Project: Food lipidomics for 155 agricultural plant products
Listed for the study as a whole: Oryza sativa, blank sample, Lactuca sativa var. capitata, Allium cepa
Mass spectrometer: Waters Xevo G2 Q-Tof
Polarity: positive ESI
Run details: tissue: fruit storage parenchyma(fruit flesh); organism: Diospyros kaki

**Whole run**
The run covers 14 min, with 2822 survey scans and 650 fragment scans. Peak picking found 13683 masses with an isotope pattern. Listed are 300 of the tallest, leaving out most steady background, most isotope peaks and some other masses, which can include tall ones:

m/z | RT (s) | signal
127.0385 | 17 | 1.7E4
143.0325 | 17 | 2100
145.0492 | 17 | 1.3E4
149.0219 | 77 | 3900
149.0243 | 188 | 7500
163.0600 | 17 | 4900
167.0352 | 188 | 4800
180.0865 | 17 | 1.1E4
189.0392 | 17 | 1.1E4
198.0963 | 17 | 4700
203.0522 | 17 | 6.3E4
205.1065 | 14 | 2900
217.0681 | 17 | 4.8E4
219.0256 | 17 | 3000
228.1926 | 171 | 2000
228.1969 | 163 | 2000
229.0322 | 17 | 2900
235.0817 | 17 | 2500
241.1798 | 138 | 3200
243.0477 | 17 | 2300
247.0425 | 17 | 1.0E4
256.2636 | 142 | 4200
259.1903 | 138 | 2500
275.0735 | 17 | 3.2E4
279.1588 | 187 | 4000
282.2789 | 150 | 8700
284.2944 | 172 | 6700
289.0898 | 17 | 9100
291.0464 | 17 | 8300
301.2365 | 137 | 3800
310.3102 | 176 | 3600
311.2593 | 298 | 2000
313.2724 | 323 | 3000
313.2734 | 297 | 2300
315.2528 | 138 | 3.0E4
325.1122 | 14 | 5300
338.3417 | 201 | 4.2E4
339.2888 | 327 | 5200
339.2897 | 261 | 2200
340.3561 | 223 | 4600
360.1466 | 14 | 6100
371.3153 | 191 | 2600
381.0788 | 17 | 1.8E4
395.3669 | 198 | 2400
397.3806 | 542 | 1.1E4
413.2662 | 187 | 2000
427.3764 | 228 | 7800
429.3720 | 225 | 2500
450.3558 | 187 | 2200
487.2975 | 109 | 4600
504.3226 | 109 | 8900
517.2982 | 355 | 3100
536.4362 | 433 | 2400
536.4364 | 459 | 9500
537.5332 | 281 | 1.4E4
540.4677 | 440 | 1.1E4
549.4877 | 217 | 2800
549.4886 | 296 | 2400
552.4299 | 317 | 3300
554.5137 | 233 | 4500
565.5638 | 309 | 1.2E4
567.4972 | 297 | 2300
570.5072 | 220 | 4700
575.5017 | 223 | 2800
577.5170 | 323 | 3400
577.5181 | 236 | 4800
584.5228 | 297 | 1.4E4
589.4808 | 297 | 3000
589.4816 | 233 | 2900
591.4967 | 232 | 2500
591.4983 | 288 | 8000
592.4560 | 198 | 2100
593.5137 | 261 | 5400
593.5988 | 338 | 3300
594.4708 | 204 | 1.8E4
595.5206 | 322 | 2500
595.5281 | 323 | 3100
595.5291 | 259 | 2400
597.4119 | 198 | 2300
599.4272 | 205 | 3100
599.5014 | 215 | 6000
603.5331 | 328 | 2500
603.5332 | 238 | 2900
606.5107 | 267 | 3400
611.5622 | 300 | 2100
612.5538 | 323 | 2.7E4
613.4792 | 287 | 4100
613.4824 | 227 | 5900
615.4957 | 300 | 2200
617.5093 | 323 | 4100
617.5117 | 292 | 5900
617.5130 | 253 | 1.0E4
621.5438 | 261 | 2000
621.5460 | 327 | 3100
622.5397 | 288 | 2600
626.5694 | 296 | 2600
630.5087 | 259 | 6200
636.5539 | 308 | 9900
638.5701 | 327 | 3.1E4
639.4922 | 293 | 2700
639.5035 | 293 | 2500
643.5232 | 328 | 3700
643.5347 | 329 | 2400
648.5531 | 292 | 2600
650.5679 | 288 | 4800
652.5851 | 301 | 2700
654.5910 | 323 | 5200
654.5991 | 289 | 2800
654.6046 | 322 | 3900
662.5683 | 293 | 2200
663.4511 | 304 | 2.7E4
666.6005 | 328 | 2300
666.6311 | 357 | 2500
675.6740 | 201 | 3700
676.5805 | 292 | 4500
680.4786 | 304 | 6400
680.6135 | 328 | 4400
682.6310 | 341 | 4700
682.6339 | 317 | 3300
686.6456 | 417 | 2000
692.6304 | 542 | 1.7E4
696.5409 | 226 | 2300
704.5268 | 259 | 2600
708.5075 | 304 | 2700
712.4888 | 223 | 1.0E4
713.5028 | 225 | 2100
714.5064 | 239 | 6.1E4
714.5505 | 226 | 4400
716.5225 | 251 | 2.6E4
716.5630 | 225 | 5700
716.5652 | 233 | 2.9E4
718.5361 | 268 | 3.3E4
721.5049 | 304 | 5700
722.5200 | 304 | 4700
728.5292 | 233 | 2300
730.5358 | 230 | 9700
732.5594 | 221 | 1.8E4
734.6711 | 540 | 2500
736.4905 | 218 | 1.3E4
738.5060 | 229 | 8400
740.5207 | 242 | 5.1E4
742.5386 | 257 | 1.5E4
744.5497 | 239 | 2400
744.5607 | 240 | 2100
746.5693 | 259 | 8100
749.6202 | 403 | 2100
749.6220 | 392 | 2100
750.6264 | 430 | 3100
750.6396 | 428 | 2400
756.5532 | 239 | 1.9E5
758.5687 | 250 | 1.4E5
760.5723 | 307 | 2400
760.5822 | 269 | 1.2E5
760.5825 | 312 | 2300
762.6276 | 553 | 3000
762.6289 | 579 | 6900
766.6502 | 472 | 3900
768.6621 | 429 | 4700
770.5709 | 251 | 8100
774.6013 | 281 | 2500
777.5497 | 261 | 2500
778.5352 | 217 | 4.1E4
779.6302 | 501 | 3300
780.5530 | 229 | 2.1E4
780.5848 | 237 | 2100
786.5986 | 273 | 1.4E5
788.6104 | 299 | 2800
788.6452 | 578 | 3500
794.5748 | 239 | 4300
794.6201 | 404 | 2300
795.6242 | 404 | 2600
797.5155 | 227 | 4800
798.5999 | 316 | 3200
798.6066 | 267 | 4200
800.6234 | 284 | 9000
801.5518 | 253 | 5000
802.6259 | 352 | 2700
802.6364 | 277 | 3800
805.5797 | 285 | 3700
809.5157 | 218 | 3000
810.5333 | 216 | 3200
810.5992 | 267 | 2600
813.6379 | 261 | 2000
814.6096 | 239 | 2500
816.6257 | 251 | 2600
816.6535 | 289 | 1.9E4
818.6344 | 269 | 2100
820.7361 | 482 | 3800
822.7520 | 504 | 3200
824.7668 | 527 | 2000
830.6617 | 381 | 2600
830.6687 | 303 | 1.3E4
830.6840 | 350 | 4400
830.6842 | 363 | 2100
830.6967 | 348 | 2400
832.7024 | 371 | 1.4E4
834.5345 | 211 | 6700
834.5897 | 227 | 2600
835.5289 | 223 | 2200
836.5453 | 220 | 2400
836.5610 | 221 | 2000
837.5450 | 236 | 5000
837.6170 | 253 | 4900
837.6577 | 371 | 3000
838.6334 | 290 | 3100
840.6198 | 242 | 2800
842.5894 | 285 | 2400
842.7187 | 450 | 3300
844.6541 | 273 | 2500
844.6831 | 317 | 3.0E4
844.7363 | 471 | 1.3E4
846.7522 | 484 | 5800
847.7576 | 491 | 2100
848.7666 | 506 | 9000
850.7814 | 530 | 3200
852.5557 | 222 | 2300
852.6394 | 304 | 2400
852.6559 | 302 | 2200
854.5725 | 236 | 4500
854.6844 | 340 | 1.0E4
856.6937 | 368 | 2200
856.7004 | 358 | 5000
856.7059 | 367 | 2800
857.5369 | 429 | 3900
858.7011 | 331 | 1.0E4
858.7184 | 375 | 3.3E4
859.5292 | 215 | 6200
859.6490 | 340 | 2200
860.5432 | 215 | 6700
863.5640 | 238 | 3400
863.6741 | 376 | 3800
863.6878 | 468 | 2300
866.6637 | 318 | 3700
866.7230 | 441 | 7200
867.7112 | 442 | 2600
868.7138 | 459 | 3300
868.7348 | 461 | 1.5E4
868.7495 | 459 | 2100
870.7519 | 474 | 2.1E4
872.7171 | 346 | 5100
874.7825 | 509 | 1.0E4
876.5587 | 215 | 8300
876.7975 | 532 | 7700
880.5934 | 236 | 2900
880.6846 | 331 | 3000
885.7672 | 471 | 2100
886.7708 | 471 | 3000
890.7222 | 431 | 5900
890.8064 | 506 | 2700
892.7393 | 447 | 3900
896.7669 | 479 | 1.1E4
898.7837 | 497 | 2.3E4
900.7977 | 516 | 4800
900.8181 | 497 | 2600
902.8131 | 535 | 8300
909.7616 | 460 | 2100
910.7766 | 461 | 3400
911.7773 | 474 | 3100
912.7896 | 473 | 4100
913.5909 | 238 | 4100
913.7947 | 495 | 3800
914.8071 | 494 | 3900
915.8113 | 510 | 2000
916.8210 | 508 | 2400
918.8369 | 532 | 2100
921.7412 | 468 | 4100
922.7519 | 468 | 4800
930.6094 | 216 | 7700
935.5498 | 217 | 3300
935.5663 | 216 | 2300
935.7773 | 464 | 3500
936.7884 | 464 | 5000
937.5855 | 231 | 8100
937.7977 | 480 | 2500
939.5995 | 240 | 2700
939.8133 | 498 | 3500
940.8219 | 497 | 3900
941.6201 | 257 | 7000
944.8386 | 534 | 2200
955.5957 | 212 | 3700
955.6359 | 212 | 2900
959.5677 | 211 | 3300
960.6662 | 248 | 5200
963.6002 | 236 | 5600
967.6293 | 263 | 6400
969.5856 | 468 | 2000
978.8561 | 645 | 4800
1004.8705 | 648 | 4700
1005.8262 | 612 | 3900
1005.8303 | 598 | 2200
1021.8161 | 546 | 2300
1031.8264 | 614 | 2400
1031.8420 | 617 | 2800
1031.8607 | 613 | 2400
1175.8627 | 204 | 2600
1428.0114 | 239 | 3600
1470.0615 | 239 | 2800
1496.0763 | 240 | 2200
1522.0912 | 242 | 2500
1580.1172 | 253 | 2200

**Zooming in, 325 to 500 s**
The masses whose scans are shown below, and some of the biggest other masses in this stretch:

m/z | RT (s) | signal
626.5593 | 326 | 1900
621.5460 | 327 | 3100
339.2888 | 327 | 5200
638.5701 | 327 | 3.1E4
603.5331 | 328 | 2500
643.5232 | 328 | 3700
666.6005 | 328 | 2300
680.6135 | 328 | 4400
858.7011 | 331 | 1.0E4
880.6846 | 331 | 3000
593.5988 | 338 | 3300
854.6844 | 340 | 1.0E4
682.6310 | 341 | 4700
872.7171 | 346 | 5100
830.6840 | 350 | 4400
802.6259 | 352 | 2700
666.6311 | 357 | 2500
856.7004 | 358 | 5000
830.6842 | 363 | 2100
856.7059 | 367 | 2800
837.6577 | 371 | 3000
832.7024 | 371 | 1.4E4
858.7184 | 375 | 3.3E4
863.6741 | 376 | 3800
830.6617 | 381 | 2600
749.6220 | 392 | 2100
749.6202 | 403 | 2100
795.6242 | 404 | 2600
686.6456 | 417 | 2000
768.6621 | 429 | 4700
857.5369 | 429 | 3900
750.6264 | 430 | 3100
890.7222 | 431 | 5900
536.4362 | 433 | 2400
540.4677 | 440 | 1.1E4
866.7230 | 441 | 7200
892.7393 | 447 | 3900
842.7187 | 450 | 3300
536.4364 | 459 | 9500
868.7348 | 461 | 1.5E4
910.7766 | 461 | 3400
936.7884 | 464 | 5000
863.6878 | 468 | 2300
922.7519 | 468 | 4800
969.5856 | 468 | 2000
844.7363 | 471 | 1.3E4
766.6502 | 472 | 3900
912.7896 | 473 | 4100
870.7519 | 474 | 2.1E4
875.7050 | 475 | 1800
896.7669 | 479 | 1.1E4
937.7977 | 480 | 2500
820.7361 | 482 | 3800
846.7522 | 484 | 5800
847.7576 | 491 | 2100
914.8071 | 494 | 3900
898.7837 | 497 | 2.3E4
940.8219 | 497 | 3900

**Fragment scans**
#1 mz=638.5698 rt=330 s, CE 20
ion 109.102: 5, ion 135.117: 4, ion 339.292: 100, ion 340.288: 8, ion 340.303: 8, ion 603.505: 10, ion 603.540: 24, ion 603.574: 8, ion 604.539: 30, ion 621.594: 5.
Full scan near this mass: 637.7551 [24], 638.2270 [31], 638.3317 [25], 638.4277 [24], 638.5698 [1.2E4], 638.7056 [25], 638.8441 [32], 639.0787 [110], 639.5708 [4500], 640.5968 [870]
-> Ion formula C39H76NO5+; adduct and structure open.
Peak formulas, by exact mass:
  109.102 C8H13+
  135.117 C10H15+
  340.288 C20H38NO3+
  340.303 C24H38N+
  603.540 C39H71O4+

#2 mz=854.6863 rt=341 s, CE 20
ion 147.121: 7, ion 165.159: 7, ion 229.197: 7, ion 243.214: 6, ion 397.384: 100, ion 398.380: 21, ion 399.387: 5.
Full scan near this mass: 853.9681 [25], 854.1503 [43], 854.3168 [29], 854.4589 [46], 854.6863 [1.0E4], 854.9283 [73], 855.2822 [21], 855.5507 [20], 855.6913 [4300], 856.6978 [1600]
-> Ion formula C53H92NO7+; adduct and structure open. Likely class: Steroids and steroid derivatives.
Peak formulas, by exact mass:
  229.197 C17H25+
  397.384 C29H49+
  398.380 C28H48N+

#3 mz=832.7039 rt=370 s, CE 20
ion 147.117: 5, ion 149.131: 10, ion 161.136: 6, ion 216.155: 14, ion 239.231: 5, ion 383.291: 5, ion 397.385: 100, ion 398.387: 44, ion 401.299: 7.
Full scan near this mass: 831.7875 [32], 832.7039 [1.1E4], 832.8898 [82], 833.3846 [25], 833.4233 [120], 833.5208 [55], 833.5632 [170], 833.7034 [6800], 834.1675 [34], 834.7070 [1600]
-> Tentative: Sitoindoside I (C51H90O7, [M+NH4]+), CCCCCCCCCCCCCCCC(=O)OCC1OC(OC2CCC3(C)C(=CCC4C3CCC3(C)C(C(C)CCC(CC)C(C)C)CCC43)C2)C(O)C(O)C1O, or a close isomer. Chain isomers are possible.
Peak formulas, by exact mass:
  147.117 C11H15+
  149.131 C11H17+
  383.291 C26H39O2+
  397.385 C29H49+

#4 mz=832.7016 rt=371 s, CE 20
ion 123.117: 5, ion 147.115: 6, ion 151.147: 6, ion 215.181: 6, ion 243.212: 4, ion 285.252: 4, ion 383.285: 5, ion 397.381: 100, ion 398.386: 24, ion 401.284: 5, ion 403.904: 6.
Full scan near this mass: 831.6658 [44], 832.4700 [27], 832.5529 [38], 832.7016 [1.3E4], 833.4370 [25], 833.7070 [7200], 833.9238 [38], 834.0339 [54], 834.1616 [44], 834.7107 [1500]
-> C51H90O7, [M+NH4]+: Sitoindoside I or an isomer (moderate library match). C(CCCCCCCCC)CCCCCC(=O)OCC1OC(OC2CCC3(C)C(=CCC4C3CCC3(C)C(C(C)CCC(CC)C(C)C)CCC43)C2)C(O)C(O)C1O Chain isomers are possible.
Peak formulas, by exact mass:
  123.117 C9H15+
  151.147 C11H19+
  215.181 C16H23+
  243.212 C18H27+
  397.381 C29H49+
  401.284 C29H37O+

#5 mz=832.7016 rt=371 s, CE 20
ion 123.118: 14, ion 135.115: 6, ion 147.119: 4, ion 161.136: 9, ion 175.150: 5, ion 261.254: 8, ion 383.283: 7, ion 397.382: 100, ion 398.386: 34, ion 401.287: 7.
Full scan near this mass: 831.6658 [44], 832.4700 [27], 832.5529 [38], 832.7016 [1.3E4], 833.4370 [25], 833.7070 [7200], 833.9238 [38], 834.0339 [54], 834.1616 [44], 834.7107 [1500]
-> Level 3: C51H90O7 | [M+NH4]+ | Sitoindoside I or isomer | CCCCCCCCCCCCCCCC(=O)OCC1OC(OC2CCC3(C)C(=CCC4C3CCC3(C)C(C(C)CCC(CC)C(C)C)CCC43)C2)C(O)C(O)C1O Chain, branch and double-bond positions are not determined.
Peak formulas, by exact mass:
  123.118 C9H15+
  175.150 C13H19+
  397.382 C29H49+

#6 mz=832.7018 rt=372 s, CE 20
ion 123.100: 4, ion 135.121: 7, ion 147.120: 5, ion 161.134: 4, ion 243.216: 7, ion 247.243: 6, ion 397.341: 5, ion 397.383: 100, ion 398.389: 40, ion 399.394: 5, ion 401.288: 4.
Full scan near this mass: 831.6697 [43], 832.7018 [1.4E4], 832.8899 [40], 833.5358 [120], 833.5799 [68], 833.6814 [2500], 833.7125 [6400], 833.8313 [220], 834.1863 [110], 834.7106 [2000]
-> Tentative: Sitoindoside I (C51H90O7, [M+NH4]+), O=C(CCCCCCCCCCCCCCC)OCC1OC(OC2CCC3(C)C(=CCC4C3CCC3(C)C(C(C)CCC(CC)C(C)C)CCC43)C2)C(O)C(O)C1O, or a close isomer. The spectrum does not place double bonds or branches.
Peak formulas, by exact mass:
  161.134 C12H17+
  247.243 C18H31+
  397.383 C29H49+

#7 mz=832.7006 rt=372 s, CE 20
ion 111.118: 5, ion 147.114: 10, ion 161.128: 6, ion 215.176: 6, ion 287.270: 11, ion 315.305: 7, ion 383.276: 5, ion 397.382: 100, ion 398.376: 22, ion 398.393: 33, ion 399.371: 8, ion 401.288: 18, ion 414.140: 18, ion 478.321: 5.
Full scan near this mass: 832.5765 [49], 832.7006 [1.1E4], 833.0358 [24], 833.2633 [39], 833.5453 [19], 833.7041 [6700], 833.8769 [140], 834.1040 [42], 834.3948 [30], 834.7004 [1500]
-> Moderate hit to Sitoindoside I, CCCCCCCCCCCCCCCC(=O)OCC1OC(OC2CCC3(C)C(=CCC4C3CCC3(C)C(C(C)CCC(CC)C(C)C)CCC43)C2)C(O)C(O)C1O; C51H90O7 as [M+NH4]+. The formula is firmer than the structure. Chain, branch and double-bond positions are not determined.
Peak formulas, by exact mass:
  111.118 C8H15+
  287.270 C21H35+
  315.305 C23H39+
  397.382 C29H49+

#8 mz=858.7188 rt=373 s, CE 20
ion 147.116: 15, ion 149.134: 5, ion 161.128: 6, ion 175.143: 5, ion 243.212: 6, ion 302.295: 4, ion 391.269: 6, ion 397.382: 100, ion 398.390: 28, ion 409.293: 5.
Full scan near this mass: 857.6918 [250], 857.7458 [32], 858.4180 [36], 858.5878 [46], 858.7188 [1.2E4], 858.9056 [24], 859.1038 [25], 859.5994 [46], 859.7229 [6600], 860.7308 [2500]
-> Sitoindoside II, CCCCCCCCC=CCCCCCCCC(=O)OCC1OC(OC2CCC3(C)C(=CCC4C3CCC3(C)C(C(C)CCC(CC)C(C)C)CCC43)C2)C(O)C(O)C1O or a close isomer (C53H92O7, [M+NH4]+).
Chance of each structure for C53H92O7 [M+NH4]+:
  Sitoindoside II, CCCCCCCCC=CCCCCCCCC(=O)OCC1OC(OC2CCC3(C)C(=CCC4C3CCC3(C)C(C(C)CCC(CC)C(C)C)CCC43)C2)C(O)C(O)C1O: 35%
  other: 65%
Peak formulas, by exact mass:
  147.116 C11H15+
  149.134 C11H17+
  243.212 C18H27+
  391.269 C20H39O7+
  397.382 C29H49+

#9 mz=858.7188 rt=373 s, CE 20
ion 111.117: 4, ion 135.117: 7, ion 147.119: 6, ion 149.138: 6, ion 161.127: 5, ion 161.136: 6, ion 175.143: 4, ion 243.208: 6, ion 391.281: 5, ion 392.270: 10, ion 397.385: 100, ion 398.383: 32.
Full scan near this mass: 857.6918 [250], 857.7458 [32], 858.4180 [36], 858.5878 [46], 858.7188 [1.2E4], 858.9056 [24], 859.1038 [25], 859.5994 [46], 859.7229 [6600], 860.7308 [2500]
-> Ion formula C53H96NO7+; adduct and structure open.
Peak formulas, by exact mass:
  111.117 C8H15+
  135.117 C10H15+
  243.208 C18H27+
  391.281 C24H39O4+
  397.385 C29H49+
  398.383 C28H48N+

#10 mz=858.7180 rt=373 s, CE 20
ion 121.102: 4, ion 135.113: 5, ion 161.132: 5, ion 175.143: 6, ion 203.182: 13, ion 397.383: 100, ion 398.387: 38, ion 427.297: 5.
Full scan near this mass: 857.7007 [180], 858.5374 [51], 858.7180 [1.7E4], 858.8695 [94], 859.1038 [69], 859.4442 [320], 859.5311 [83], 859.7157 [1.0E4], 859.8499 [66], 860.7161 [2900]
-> Sitoindoside II, CCCCCCCCC=CCCCCCCCC(=O)OCC1OC(OC2CCC3(C)C(=CCC4C3CCC3(C)C(C(C)CCC(CC)C(C)C)CCC43)C2)C(O)C(O)C1O or a close isomer (C53H92O7, [M+NH4]+).
Chance of each structure for C53H92O7 [M+NH4]+:
  Sitoindoside II, CCCCCCCCC=CCCCCCCCC(=O)OCC1OC(OC2CCC3(C)C(=CCC4C3CCC3(C)C(C(C)CCC(CC)C(C)C)CCC43)C2)C(O)C(O)C1O: 40%
  other: 60%
Peak formulas, by exact mass:
  121.102 C9H13+
  161.132 C12H17+
  397.383 C29H49+
  427.297 C31H39O+

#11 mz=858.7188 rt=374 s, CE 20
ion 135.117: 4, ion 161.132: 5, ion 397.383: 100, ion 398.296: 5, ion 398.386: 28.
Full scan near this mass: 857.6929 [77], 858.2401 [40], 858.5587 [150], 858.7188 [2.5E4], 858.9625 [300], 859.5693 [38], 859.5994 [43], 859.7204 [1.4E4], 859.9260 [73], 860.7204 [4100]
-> C53H92O7, [M+NH4]+: *OCC1OC(OC2CCC3(C)C(=CCC4C3CCC3(C)C(C(C)CCC(CC)C(C)C)CCC43)C2)C(O)C(O)C1O with * = one 18:1 acyl chain or an isomer (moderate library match). The chain is known only by its carbons and double bonds.
Peak formulas, by exact mass:
  135.117 C10H15+
  161.132 C12H17+
  397.383 C29H49+

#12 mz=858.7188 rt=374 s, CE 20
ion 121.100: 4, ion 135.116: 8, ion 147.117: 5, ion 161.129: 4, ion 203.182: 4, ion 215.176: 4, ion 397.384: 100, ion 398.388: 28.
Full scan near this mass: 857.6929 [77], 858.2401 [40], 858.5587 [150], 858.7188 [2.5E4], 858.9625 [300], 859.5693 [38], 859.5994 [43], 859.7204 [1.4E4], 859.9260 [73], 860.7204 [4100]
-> Sitoindoside II, CCCCCCCCC=CCCCCCCCC(=O)OCC1OC(OC2CCC3(C)C(=CCC4C3CCC3(C)C(C(C)CCC(CC)C(C)C)CCC43)C2)C(O)C(O)C1O or a close isomer (C53H92O7, [M+NH4]+).
Chance of each structure for C53H92O7 [M+NH4]+:
  Sitoindoside II, CCCCCCCCC=CCCCCCCCC(=O)OCC1OC(OC2CCC3(C)C(=CCC4C3CCC3(C)C(C(C)CCC(CC)C(C)C)CCC43)C2)C(O)C(O)C1O: 40%
  other: 60%
Peak formulas, by exact mass:
  121.100 C9H13+
  135.116 C10H15+
  147.117 C11H15+
  397.384 C29H49+

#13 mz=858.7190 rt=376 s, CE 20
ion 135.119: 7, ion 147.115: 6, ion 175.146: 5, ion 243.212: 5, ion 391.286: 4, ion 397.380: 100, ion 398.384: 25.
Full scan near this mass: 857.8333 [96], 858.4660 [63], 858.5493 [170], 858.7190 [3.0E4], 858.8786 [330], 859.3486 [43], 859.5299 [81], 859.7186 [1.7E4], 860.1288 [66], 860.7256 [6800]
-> Sitoindoside II, CCCCCCCCC=CCCCCCCCC(=O)OCC1OC(OC2CCC3(C)C(=CCC4C3CCC3(C)C(C(C)CCC(CC)C(C)C)CCC43)C2)C(O)C(O)C1O or a close isomer (C53H92O7, [M+NH4]+).
Chance of each structure for C53H92O7 [M+NH4]+:
  Sitoindoside II, CCCCCCCCC=CCCCCCCCC(=O)OCC1OC(OC2CCC3(C)C(=CCC4C3CCC3(C)C(C(C)CCC(CC)C(C)C)CCC43)C2)C(O)C(O)C1O: 39%
  other: 61%
Peak formulas, by exact mass:
  135.119 C10H15+
  147.115 C11H15+
  243.212 C18H27+
  391.286 C24H39O4+
  397.380 C29H49+

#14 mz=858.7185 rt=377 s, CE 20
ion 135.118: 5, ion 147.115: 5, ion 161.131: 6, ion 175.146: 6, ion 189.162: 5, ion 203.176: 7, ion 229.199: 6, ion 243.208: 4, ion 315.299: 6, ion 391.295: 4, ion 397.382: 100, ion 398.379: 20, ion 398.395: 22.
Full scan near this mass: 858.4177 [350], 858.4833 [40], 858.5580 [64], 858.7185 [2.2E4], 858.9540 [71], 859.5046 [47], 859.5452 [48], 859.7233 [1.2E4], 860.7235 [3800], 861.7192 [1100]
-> Ion formula C53H96NO7+; adduct and structure open. Likely class: Steroids and steroid derivatives.
Peak formulas, by exact mass:
  135.118 C10H15+
  147.115 C11H15+
  161.131 C12H17+
  189.162 C14H21+
  243.208 C18H27+
  397.382 C29H49+
  398.379 C28H48N+
  398.395 C25H52NO2+

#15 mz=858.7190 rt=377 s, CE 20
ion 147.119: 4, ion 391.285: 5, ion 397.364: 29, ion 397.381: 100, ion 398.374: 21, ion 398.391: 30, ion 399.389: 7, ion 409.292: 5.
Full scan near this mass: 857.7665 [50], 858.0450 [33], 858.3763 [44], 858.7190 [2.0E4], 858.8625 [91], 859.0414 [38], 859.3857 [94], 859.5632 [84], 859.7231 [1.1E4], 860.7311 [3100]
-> C53H92O7, [M+NH4]+: *OCC1OC(OC2CCC3(C)C(=CCC4C3CCC3(C)C(C(C)CCC(CC)C(C)C)CCC43)C2)C(O)C(O)C1O with * = one 18:1 acyl chain or an isomer (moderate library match). Double-bond position and branching are not determined.
Peak formulas, by exact mass:
  147.119 C11H15+
  397.381 C29H49+

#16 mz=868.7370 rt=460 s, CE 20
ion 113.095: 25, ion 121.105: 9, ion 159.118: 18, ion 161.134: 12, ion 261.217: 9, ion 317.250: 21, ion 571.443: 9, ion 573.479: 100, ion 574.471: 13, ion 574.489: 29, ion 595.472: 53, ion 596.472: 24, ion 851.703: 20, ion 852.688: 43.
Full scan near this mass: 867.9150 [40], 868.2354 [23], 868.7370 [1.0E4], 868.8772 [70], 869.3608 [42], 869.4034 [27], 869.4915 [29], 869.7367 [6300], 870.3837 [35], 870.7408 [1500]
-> Ion formula C55H98NO6+; adduct and structure open. Likely class: Glycerolipids.
Peak formulas, by exact mass:
  113.095 C7H13O+
  159.118 C12H15+
  161.134 C12H17+
  317.250 C21H33O2+
  574.489 C36H64NO4+
  595.472 C39H63O4+
  596.472 C38H62NO4+

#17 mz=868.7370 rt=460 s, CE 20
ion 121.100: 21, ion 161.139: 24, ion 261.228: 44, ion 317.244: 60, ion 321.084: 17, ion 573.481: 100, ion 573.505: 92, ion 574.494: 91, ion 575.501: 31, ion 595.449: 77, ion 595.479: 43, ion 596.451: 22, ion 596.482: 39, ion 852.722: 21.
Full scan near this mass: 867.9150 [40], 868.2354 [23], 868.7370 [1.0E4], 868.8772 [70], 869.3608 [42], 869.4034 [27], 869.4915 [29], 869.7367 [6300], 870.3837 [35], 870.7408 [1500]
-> Ion formula C55H98NO6+; adduct and structure open. Likely class: Glycerolipids.
Peak formulas, by exact mass:
  121.100 C9H13+
  317.244 C21H33O2+
  573.505 C34H69O6+
  575.501 C37H67O4+

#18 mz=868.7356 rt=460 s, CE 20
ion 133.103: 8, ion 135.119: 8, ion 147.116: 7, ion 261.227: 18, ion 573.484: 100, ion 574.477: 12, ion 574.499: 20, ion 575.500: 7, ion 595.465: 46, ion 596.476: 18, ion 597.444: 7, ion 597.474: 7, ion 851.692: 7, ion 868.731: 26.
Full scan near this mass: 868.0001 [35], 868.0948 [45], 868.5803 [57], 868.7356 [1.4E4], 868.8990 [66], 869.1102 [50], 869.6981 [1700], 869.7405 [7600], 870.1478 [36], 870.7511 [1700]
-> Ion formula C55H98NO6+; adduct and structure open.
Peak formulas, by exact mass:
  133.103 C10H13+
  147.116 C11H15+
  573.484 C37H65O4+
  574.477 C36H64NO4+
  574.499 C33H68NO6+
  868.731 C55H98NO6+ (precursor)

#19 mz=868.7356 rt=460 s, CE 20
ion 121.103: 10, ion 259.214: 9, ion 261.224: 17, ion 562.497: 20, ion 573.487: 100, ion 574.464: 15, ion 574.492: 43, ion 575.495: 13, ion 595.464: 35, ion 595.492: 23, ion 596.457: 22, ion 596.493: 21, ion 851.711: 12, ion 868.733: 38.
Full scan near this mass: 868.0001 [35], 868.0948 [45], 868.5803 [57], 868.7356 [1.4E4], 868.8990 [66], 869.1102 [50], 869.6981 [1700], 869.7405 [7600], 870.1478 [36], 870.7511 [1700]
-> Ion formula C55H98NO6+; adduct and structure open.
Peak formulas, by exact mass:
  121.103 C9H13+
  562.497 C39H64NO+
  573.487 C37H65O4+
  595.492 C36H67O6+
  596.493 C35H66NO6+
  851.711 C55H95O6+
  868.733 C55H98NO6+ (precursor)

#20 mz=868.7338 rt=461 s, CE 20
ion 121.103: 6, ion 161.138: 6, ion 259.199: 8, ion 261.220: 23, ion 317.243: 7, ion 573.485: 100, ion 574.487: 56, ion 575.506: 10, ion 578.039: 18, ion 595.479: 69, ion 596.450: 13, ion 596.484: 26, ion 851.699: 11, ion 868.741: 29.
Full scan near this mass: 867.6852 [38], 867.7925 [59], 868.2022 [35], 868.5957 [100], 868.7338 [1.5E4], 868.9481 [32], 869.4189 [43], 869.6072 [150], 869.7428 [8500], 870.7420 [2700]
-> Ion formula C55H98NO6+; adduct and structure open.
Peak formulas, by exact mass:
  261.220 C18H29O+
  573.485 C37H65O4+
  574.487 C36H64NO4+
  575.506 C37H67O4+
  868.741 C55H98NO6+ (precursor)

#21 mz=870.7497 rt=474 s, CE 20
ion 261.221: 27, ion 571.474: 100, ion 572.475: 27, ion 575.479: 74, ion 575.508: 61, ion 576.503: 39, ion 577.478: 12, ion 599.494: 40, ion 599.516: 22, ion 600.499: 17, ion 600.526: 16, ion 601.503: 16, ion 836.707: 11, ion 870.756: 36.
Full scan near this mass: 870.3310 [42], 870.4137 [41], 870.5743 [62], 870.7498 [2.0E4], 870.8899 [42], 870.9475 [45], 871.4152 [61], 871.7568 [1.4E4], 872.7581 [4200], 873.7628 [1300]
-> Ion formula C55H100NO6+; adduct and structure open.
Peak formulas, by exact mass:
  261.221 C18H29O+
  571.474 C37H63O4+
  575.508 C37H67O4+
  576.503 C36H66NO4+
  577.478 C36H65O5+
  600.526 C35H70NO6+
  836.707 C54H94NO5+
  870.756 C55H100NO6+ (precursor)

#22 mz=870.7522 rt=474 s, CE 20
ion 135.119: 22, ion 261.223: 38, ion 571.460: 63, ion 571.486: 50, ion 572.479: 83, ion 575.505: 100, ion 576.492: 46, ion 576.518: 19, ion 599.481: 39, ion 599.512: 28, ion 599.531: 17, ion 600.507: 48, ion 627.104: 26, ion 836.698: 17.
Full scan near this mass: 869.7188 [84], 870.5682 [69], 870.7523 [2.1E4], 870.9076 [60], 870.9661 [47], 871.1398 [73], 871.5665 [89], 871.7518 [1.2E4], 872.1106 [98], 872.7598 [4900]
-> Ion formula C55H100NO6+; adduct and structure open. Likely class: Glycerolipids.
Peak formulas, by exact mass:
  135.119 C10H15+
  261.223 C18H29O+
  575.505 C37H67O4+
  576.492 C36H66NO4+
  576.518 C33H70NO6+
  599.531 C36H71O6+

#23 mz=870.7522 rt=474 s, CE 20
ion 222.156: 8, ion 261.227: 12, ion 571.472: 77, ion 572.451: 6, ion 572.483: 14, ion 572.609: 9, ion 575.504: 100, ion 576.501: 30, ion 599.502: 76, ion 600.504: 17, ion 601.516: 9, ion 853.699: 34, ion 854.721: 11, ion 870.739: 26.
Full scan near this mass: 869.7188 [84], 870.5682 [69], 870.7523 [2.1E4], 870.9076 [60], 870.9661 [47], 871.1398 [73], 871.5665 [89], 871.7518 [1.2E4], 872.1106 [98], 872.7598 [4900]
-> Ion formula C55H100NO6+; adduct and structure open. Likely class: Glycerolipids.
Peak formulas, by exact mass:
  571.472 C37H63O4+
  572.483 C33H66NO6+
  572.609 C40H78N+
  575.504 C37H67O4+
  576.501 C36H66NO4+
  599.502 C39H67O4+
  601.516 C39H69O4+
  854.721 C54H96NO6+

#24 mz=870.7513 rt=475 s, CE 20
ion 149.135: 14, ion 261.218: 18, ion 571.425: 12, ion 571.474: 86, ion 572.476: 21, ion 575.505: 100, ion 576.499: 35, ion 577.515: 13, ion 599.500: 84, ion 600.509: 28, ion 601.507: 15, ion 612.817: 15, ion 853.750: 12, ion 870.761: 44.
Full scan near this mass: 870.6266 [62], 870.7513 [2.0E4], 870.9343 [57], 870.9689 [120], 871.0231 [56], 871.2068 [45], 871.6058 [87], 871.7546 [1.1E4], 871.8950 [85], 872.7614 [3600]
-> Ion formula C55H100NO6+; adduct and structure open.
Peak formulas, by exact mass:
  571.474 C37H63O4+
  575.505 C37H67O4+
  576.499 C36H66NO4+
  577.515 C37H69O4+
  599.500 C39H67O4+
  870.761 C55H100NO6+ (precursor)

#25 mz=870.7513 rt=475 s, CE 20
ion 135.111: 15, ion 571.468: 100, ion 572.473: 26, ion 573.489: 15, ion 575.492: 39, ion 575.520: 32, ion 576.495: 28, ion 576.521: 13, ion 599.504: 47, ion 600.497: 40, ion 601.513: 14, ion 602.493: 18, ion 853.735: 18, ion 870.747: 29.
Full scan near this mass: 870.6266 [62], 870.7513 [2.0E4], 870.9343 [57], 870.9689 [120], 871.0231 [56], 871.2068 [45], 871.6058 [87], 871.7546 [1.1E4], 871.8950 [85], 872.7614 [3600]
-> Ion formula C55H100NO6+; adduct and structure open.
Peak formulas, by exact mass:
  571.468 C37H63O4+
  573.489 C37H65O4+
  575.520 C34H71O6+
  576.495 C36H66NO4+
  599.504 C39H67O4+
  600.497 C38H66NO4+
  601.513 C39H69O4+
  853.735 C55H97O6+
  870.747 C55H100NO6+ (precursor)

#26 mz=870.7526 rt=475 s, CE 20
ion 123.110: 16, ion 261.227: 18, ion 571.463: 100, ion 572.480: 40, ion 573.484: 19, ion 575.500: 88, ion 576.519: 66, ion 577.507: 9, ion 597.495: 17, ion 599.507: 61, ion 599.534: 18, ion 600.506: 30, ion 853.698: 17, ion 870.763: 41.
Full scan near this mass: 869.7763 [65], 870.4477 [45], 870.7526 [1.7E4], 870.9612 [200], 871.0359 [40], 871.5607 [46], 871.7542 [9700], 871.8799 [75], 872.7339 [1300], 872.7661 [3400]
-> Ion formula C55H100NO6+; adduct and structure open. Likely class: Glycerolipids.
Peak formulas, by exact mass:
  575.500 C37H67O4+
  576.519 C33H70NO6+
  599.507 C39H67O4+
  599.534 C40H71O3+
  870.763 C55H100NO6+ (precursor)

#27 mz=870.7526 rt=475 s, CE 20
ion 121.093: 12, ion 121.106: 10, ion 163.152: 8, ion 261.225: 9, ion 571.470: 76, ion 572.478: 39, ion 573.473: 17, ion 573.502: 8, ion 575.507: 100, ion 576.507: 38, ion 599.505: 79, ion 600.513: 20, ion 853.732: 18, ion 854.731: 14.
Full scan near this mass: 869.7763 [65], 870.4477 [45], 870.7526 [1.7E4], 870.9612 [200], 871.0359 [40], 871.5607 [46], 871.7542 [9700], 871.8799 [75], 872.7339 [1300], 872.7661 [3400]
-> [M+NH4]+ of TG 52:5, C55H96O6 (rule-based lipid annotation). Sum composition; the individual chains are not resolved.
Peak formulas, by exact mass:
  571.470 C37H63O4+
  575.507 C37H67O4+
  599.505 C39H67O4+
  853.732 C55H97O6+
  854.731 C54H96NO6+

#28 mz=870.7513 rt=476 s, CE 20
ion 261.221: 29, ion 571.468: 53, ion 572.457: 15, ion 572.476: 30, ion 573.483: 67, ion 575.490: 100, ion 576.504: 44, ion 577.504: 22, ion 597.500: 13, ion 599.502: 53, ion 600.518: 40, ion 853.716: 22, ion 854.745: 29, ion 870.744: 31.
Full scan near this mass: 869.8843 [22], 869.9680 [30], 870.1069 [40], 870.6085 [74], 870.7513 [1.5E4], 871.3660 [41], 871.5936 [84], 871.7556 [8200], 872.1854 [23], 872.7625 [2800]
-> Ion formula C55H100NO6+; adduct and structure open.
Peak formulas, by exact mass:
  261.221 C18H29O+
  571.468 C37H63O4+
  573.483 C37H65O4+
  576.504 C36H66NO4+
  599.502 C39H67O4+
  600.518 C35H70NO6+
  870.744 C55H100NO6+ (precursor)

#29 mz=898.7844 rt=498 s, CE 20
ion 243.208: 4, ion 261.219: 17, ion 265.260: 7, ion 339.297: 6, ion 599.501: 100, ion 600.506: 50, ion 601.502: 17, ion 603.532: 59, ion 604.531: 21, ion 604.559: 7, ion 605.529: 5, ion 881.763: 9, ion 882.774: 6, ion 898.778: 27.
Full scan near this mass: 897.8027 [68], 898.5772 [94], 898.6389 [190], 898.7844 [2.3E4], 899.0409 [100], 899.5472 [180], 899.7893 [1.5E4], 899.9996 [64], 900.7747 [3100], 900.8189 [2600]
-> Ion formula C57H104NO6+; adduct and structure open. Likely class: Glycerolipids.
Peak formulas, by exact mass:
  243.208 C18H27+
  261.219 C18H29O+
  599.501 C39H67O4+
  603.532 C39H71O4+
  604.531 C38H70NO4+
  881.763 C57H101O6+
  898.778 C57H104NO6+ (precursor)

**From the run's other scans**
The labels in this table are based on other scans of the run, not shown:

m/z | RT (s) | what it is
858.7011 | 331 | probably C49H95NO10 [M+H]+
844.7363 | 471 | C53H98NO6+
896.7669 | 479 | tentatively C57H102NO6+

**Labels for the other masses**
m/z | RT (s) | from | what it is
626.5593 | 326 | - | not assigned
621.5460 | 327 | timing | probably [M+H]+ of the molecule that gives 638.5701 (C39H72O5)
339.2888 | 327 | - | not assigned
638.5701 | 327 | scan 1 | C39H76NO5+, which with 621.5460, 643.5232 and 603.5331 fits [M+NH4]+ of C39H72O5
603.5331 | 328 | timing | probably [M+H-H2O]+ of the molecule that gives 638.5701 (C39H72O5)
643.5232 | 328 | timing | probably [M+Na]+ of the molecule that gives 638.5701 (C39H72O5)
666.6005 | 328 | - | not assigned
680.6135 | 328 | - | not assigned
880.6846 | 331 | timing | probably [M+Na]+ of the molecule that gives 858.7011 (C49H95NO10)
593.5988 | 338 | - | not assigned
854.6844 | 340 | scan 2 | C53H92NO7+
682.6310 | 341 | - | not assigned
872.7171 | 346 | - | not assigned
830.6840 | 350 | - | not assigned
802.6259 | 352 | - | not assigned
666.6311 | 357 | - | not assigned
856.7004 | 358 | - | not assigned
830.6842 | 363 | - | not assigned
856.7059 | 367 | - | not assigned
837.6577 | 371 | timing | probably [M+Na]+ of the molecule that gives 832.7024 (tentatively Sitoindoside I or an isomer)
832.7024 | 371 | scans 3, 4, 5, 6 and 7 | tentatively Sitoindoside I or an isomer, C51H90O7 [M+NH4]+
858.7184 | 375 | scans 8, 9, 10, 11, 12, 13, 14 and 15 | Sitoindoside II or an isomer, C53H92O7 [M+NH4]+
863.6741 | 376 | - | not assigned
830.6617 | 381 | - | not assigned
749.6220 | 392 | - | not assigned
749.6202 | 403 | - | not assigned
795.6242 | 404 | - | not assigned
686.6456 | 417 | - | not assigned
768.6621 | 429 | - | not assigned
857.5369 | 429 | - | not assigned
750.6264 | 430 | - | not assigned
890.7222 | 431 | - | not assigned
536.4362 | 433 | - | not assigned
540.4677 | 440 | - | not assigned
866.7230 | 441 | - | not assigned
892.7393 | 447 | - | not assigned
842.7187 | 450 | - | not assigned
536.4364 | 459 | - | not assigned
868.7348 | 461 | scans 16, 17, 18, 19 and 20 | C55H98NO6+
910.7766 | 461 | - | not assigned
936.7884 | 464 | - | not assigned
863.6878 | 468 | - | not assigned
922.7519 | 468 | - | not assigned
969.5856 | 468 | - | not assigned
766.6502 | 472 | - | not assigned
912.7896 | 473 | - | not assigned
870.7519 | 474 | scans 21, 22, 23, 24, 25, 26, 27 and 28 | TG 52:5, C55H96O6 [M+NH4]+
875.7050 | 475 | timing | probably [M+Na]+ of the molecule that gives 870.7519 (TG 52:5)
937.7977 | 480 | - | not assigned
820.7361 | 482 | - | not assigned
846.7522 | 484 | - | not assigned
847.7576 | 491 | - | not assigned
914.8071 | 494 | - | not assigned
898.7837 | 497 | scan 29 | C57H104NO6+
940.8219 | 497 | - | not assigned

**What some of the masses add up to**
- At 327 s, 4 masses probably come from one molecule, C39H72O5: 638.5701 [M+NH4]+, 621.5460 [M+H]+, 643.5232 [M+Na]+ and 603.5331 [M+H-H2O]+.
- At 331 s, 2 masses probably come from one molecule, C49H95NO10: 858.7011 [M+H]+ and 880.6846 [M+Na]+.
- At 371 s, 2 masses probably come from one molecule, tentatively Sitoindoside I or an isomer (C51H90O7): 832.7024 [M+NH4]+ and 837.6577 [M+Na]+.
- At 474 s, 2 masses probably come from one molecule, TG 52:5 (C55H96O6): 870.7519 [M+NH4]+ and 875.7050 [M+Na]+.